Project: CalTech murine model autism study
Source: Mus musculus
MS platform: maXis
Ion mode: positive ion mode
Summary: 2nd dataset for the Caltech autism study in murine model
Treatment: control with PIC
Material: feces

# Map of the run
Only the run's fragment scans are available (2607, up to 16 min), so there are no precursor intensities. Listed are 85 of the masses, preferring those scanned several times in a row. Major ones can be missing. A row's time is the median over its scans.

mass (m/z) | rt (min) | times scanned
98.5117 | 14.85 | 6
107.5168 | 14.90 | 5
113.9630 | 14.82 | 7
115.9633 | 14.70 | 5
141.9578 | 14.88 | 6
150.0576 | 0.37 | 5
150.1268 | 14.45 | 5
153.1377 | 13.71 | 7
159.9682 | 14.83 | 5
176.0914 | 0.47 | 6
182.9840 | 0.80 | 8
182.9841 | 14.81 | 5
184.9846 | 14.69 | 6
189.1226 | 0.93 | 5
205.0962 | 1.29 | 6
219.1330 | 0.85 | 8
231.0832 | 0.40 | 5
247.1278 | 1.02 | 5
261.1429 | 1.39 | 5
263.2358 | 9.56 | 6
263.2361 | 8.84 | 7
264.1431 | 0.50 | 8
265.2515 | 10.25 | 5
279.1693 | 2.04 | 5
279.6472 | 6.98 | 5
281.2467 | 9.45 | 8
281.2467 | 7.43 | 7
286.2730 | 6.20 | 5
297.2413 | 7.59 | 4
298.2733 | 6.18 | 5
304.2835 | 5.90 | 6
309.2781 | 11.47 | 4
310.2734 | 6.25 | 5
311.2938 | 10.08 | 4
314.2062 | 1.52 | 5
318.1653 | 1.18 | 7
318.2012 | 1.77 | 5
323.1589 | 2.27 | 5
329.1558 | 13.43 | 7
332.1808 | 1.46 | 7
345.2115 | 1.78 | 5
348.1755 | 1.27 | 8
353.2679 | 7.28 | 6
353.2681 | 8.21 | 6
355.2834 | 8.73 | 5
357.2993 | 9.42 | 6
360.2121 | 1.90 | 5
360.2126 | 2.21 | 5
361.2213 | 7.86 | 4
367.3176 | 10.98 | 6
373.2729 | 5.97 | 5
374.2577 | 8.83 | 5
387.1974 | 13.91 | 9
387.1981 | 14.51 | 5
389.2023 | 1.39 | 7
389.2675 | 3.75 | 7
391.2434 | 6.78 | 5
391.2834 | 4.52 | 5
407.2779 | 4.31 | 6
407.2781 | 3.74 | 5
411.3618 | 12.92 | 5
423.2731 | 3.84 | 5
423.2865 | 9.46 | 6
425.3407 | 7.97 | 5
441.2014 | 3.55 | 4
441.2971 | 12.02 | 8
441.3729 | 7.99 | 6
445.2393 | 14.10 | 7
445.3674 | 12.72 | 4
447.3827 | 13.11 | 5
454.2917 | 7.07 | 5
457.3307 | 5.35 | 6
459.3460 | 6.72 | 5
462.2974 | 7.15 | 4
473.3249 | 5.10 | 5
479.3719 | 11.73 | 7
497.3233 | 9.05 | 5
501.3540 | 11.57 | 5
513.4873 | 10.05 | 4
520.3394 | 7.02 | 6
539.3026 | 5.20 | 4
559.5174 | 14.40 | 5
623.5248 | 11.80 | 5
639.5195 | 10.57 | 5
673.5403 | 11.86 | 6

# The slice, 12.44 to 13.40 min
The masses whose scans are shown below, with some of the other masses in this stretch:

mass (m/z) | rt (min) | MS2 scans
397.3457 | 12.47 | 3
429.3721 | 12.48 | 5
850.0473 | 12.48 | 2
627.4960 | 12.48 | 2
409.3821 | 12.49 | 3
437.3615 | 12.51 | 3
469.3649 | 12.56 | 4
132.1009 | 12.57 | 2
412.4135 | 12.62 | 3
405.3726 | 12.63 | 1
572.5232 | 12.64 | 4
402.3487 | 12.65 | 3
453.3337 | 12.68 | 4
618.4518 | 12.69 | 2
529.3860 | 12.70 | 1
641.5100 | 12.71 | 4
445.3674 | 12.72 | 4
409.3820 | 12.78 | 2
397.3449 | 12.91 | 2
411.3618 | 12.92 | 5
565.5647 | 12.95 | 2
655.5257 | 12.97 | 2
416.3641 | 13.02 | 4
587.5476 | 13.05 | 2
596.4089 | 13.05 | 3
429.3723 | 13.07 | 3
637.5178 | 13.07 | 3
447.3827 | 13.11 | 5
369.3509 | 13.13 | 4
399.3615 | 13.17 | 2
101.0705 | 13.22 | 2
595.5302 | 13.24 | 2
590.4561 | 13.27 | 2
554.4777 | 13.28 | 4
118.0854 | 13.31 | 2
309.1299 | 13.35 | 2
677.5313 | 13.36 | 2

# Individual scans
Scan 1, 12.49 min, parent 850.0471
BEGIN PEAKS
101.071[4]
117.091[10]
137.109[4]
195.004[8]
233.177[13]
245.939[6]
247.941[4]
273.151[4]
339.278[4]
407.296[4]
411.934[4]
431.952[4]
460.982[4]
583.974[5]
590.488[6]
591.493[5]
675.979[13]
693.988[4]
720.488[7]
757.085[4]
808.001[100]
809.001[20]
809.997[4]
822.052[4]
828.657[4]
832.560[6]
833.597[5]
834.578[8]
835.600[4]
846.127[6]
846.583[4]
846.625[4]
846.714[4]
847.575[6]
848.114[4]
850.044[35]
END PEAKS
Precursor loses C3H6 to 808.001. Small ions: 117.091 C6H13O2+. No formula scored well. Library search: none.

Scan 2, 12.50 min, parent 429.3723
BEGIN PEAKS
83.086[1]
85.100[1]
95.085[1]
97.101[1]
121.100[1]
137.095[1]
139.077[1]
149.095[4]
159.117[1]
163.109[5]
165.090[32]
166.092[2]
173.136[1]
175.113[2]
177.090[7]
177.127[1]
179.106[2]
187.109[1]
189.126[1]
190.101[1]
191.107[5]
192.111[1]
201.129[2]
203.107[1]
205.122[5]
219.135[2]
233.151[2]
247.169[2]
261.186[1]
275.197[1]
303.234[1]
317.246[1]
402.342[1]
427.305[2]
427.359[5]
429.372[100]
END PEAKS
The ion is C29H49O2+. Likely class: Prenol lipids.
Annotated peaks:
- 429.372 C29H49O2+ (precursor)
- 247.169 C16H23O2+
- 205.122 C13H17O2+
- 191.107 C12H15O2+
- 179.106 C11H15O2+
- 177.090 C11H13O2+
- 165.090 C10H13O2+
- 149.095 C10H13O+
Possible structures (probability):
- Cc1c(C)c2c(c(C)c1O)C=CC(C)(CCCC(C)CCCC(C)CCCC(C)C)O2 as [M+H]+ 0.12
- Tocopherylquinone, CC1=C(C)C(=O)C(CCC(C)(O)CCCC(C)CCCC(C)CCCC(C)C)=C(C)C1=O as [M+H-H2O]+ 0.09
- Cc1c(C)c2c(c(C)c1O)CCC(C)(CCCC(C)CCCC(C)CCCC(C)(C)O)O2 as [M+H-H2O]+ 0.04
- 13-hydroxy-alpha-tocopherol, Cc1c(C)c2c(c(C)c1O)CCC(C)(CCCC(C)CCCC(C)CCCC(C)CO)O2 as [M+H-H2O]+ 0.03
- none of these 0.72

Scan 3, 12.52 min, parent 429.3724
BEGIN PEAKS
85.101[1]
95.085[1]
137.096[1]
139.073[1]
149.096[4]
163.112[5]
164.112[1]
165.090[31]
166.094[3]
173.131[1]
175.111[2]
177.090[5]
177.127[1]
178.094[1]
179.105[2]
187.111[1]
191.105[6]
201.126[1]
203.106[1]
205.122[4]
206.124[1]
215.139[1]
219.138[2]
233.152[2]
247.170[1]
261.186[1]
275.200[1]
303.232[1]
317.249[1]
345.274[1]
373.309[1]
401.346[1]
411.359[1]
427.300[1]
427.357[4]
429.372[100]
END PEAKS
The ion is C29H49O2+. Likely class: Prenol lipids.
Annotated peaks:
- 429.372 C29H49O2+ (precursor)
- 233.152 C15H21O2+
- 205.122 C13H17O2+
- 191.105 C12H15O2+
- 179.105 C11H15O2+
- 177.127 C12H17O+
- 177.090 C11H13O2+
- 175.111 C12H15O+
- 165.090 C10H13O2+
- 163.112 C11H15O+
- 149.096 C10H13O+
- 85.101 C6H13+

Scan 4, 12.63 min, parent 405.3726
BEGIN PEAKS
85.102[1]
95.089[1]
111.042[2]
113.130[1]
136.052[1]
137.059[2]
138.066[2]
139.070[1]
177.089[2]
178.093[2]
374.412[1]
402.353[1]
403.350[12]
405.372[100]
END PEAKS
Tentative composition C27H49O2+. A better scan would help confirm this.

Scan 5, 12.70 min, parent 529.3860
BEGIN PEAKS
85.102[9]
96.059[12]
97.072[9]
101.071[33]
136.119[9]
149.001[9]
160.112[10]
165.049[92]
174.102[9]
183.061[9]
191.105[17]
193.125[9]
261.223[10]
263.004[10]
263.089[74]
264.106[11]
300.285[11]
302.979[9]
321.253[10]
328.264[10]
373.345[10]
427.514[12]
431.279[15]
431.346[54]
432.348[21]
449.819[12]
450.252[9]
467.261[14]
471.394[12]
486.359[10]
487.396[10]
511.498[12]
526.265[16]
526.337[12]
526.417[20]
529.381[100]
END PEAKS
Small ions: 174.102 C10H12N3+, 160.112 C11H14N+. No formula scored well. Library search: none.

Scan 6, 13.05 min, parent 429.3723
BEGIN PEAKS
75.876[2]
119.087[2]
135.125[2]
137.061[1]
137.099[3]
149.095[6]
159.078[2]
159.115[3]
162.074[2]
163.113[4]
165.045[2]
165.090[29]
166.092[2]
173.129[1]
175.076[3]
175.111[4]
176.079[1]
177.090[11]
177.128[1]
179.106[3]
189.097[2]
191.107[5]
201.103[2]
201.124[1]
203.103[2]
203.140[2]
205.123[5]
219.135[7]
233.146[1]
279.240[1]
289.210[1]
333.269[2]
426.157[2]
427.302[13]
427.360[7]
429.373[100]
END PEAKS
The ion is C29H49O2+.
Annotated peaks:
- 429.373 C29H49O2+ (precursor)
- 179.106 C11H15O2+
- 177.090 C11H13O2+
- 175.111 C12H15O+
- 165.090 C10H13O2+
- 149.095 C10H13O+

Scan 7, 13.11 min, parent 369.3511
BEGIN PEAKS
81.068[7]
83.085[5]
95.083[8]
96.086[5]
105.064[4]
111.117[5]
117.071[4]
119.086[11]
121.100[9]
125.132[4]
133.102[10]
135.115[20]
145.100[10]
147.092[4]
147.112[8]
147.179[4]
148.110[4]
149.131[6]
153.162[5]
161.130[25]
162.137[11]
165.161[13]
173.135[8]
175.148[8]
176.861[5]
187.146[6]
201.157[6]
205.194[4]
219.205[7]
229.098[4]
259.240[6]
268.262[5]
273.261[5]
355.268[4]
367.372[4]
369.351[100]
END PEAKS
Tentative composition C27H45+.

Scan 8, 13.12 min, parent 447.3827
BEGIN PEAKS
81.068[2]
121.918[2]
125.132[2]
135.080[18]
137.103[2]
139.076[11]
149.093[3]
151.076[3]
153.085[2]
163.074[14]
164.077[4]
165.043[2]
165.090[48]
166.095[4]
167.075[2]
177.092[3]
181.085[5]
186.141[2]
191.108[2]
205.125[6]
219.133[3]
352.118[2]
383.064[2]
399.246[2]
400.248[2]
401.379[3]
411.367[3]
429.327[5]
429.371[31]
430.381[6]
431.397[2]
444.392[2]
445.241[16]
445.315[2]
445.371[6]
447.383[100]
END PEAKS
Likely formula C29H50O3 ([M+H]+, ion C29H51O3+). A better scan would help confirm this.
Annotated peaks:
- 447.383 C29H51O3+ (precursor)
- 429.371 C29H49O2+
- 181.085 C10H13O3+
- 165.090 C10H13O2+
- 163.074 C10H11O2+
- 135.080 C9H11O+

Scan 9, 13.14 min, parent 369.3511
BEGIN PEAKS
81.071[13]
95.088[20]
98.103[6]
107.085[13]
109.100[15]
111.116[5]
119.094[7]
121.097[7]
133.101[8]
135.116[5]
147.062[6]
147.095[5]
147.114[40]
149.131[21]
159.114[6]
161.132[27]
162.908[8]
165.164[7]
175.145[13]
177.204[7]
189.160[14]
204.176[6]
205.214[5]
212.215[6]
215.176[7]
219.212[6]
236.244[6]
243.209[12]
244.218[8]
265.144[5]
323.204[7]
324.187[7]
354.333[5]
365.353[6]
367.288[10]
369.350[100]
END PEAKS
The ion is C27H45+.

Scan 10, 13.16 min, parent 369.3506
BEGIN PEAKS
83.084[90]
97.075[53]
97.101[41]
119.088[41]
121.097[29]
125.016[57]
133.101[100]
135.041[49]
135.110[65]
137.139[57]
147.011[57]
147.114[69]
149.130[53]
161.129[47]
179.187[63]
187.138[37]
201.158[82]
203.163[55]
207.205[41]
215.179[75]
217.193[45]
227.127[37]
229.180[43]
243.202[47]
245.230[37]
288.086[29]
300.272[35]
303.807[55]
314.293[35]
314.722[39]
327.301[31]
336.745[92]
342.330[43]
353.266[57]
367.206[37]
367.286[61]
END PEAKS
Small ions: 133.101 C10H13+, 97.101 C7H13+, 97.075 C5H9N2+. No formula scored well. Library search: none.

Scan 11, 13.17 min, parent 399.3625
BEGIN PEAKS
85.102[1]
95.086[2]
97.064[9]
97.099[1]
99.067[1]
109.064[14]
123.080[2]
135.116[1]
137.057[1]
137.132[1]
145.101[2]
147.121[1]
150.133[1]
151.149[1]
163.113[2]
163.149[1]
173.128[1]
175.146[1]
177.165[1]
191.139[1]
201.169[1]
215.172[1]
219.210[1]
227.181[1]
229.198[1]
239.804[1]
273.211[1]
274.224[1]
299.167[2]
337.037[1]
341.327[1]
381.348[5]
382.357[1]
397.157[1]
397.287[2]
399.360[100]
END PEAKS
Tentative composition C28H47O+. Likely class: Steroids and steroid derivatives.
Annotated peaks:
- 399.360 C28H47O+ (precursor)
- 381.348 C28H45+
- 219.210 C16H27+
- 145.101 C11H13+
- 137.132 C10H17+
- 135.116 C10H15+
- 123.080 C8H11O+
- 109.064 C7H9O+
- 97.064 C6H9O+
- 85.102 C6H13+
Possible structures for C28H46O [M+H]+ (probability):
- CCC(C)CCCC(C)C1CCC2C3CCC4=CC(=O)CCC4(C)C3CCC12C 0.21
- CC(C)CCCC(C)C1CCC2C3C(C)CC4=CC(=O)CCC4(C)C3CCC12C 0.05
- campest-4-en-3-one, CC(C)C(C)CCC(C)C1CCC2C3CCC4=CC(=O)CCC4(C)C3CCC12C 0.05
- Dihydrotachysterol, CC1CCC(O)CC1=CC=C1CCCC2(C)C1CCC2C(C)C=CC(C)C(C)C 0.05
- CCC(CCCC(C)C)C1CCC2C3CCC4=CC(=O)CCC4(C)C3CCC12C 0.04
- none of these 0.60

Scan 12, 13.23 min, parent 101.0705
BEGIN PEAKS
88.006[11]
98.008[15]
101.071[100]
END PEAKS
Tentative composition C4H9N2O+. A better scan would help confirm this.

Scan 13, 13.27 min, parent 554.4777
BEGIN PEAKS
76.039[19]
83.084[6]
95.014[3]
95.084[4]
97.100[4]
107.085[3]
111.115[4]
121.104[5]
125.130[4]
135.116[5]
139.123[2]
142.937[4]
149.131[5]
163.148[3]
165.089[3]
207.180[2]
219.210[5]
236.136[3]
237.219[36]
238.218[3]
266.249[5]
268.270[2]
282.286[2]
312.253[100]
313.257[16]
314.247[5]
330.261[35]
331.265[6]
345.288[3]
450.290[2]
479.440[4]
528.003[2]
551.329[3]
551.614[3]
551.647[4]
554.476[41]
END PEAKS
Likely formula C33H63NO5 ([M+H]+, ion C33H64NO5+). Likely class: Carboxylic acids and derivatives.
Annotated peaks:
- 554.476 C33H64NO5+ (precursor)
- 330.261 C18H36NO4+
- 312.253 C18H34NO3+
- 237.219 C16H29O+
- 219.210 C16H27+
- 149.131 C11H17+
- 135.116 C10H15+
- 97.100 C7H13+
- 83.084 C6H11+
- 76.039 C2H6NO2+
Possible structures for C33H63NO5 [M+H]+ (probability):
- Topostin B-553, CCCCCCCCCCCCCC(CC(=O)NCC(=O)O)OC(=O)CCCCCCCCCCCC(C)C 0.17
- CC(C)CCCCCCCCCCCC(=O)OC(CCCCCCCCCCC(C)C)CC(=O)NCC(=O)O 0.14
- none of these 0.69

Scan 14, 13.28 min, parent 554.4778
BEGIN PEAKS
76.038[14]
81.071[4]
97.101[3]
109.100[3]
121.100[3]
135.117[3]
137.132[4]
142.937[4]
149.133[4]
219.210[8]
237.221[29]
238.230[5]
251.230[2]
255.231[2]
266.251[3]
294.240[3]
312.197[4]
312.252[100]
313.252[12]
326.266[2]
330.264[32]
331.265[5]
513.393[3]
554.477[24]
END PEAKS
Likely formula C33H63NO5 ([M+H]+, ion C33H64NO5+). Likely class: Carboxylic acids and derivatives.
Annotated peaks:
- 554.477 C33H64NO5+ (precursor)
- 330.264 C18H36NO4+
- 312.252 C18H34NO3+
- 219.210 C16H27+
- 137.132 C10H17+
- 76.038 C2H6NO2+
Possible structures for C33H63NO5 [M+H]+ (probability):
- Topostin B-553, CCCCCCCCCCCCCC(CC(=O)NCC(=O)O)OC(=O)CCCCCCCCCCCC(C)C 0.17
- CC(C)CCCCCCCCCCCC(=O)OC(CCCCCCCCCCC(C)C)CC(=O)NCC(=O)O 0.14
- none of these 0.69

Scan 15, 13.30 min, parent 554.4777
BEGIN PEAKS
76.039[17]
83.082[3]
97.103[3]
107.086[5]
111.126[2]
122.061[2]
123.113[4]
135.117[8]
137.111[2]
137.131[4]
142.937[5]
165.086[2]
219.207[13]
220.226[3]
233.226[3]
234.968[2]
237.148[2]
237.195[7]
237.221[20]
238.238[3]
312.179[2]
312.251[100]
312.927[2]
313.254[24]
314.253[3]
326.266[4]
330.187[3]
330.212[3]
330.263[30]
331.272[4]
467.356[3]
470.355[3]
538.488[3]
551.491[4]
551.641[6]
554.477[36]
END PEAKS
Tentative composition C33H64NO5+. A better scan would help confirm this.
Annotated peaks:
- 554.477 C33H64NO5+ (precursor)
- 330.263 C18H36NO4+
- 312.251 C18H34NO3+
- 135.117 C10H15+
- 76.039 C2H6NO2+
Possible structures for C33H63NO5 [M+H]+ (probability):
- Topostin B-553, CCCCCCCCCCCCCC(CC(=O)NCC(=O)O)OC(=O)CCCCCCCCCCCC(C)C 0.15
- 2-(9-tetradecanoyloxyheptadecanoylamino)acetic acid, CCCCCCCCCCCCCC(=O)OC(CCCCCCCC)CCCCCCCC(=O)NCC(=O)O 0.05
- none of these 0.80

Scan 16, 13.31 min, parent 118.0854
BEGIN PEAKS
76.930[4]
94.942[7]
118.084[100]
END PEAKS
Tentative composition C5H12NO2+. A better scan would help confirm this.

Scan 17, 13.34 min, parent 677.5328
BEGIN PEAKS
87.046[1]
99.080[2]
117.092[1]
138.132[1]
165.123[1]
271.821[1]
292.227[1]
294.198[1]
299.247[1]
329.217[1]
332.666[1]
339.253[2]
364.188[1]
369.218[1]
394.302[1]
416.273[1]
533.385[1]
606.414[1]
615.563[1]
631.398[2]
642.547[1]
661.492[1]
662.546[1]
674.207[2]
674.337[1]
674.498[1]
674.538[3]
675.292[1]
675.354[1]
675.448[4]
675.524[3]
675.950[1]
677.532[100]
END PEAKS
Small ions: 165.123 C6H17N2O3+, 99.080 C6H11O+. No formula scored well. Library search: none.

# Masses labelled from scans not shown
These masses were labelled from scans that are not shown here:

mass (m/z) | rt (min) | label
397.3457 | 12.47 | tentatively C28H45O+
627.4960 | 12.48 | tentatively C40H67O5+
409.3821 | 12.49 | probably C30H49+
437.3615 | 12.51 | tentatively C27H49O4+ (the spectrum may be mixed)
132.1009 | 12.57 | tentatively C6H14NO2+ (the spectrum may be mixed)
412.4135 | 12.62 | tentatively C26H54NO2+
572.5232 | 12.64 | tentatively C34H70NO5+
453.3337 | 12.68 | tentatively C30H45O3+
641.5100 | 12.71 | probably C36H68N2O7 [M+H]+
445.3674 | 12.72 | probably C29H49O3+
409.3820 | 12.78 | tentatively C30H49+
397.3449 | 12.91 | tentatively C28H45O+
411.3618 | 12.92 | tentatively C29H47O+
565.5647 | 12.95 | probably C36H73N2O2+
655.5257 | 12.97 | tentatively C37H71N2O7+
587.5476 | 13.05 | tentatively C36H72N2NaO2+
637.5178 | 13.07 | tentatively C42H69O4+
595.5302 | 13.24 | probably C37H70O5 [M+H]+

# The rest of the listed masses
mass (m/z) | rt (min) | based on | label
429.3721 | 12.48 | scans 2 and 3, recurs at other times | C29H49O2+ (perhaps background, or a peak's tail)
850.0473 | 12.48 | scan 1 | unknown
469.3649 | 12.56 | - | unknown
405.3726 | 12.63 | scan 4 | tentatively C27H49O2+
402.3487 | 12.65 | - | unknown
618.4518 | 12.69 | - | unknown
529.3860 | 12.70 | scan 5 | unknown
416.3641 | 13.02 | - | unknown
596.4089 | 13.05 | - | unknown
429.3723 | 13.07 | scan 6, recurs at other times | C29H49O2+ (perhaps background, or a peak's tail)
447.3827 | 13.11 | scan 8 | probably C29H50O3 [M+H]+
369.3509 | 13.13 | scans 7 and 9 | tentatively C27H45+
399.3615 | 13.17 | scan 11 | tentatively C28H47O+
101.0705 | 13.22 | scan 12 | tentatively C4H9N2O+
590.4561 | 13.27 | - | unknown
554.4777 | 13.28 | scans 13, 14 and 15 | probably C33H63NO5 [M+H]+
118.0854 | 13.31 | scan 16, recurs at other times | tentatively C5H12NO2+ (perhaps background, or a peak's tail)
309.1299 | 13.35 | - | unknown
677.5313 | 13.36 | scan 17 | unknown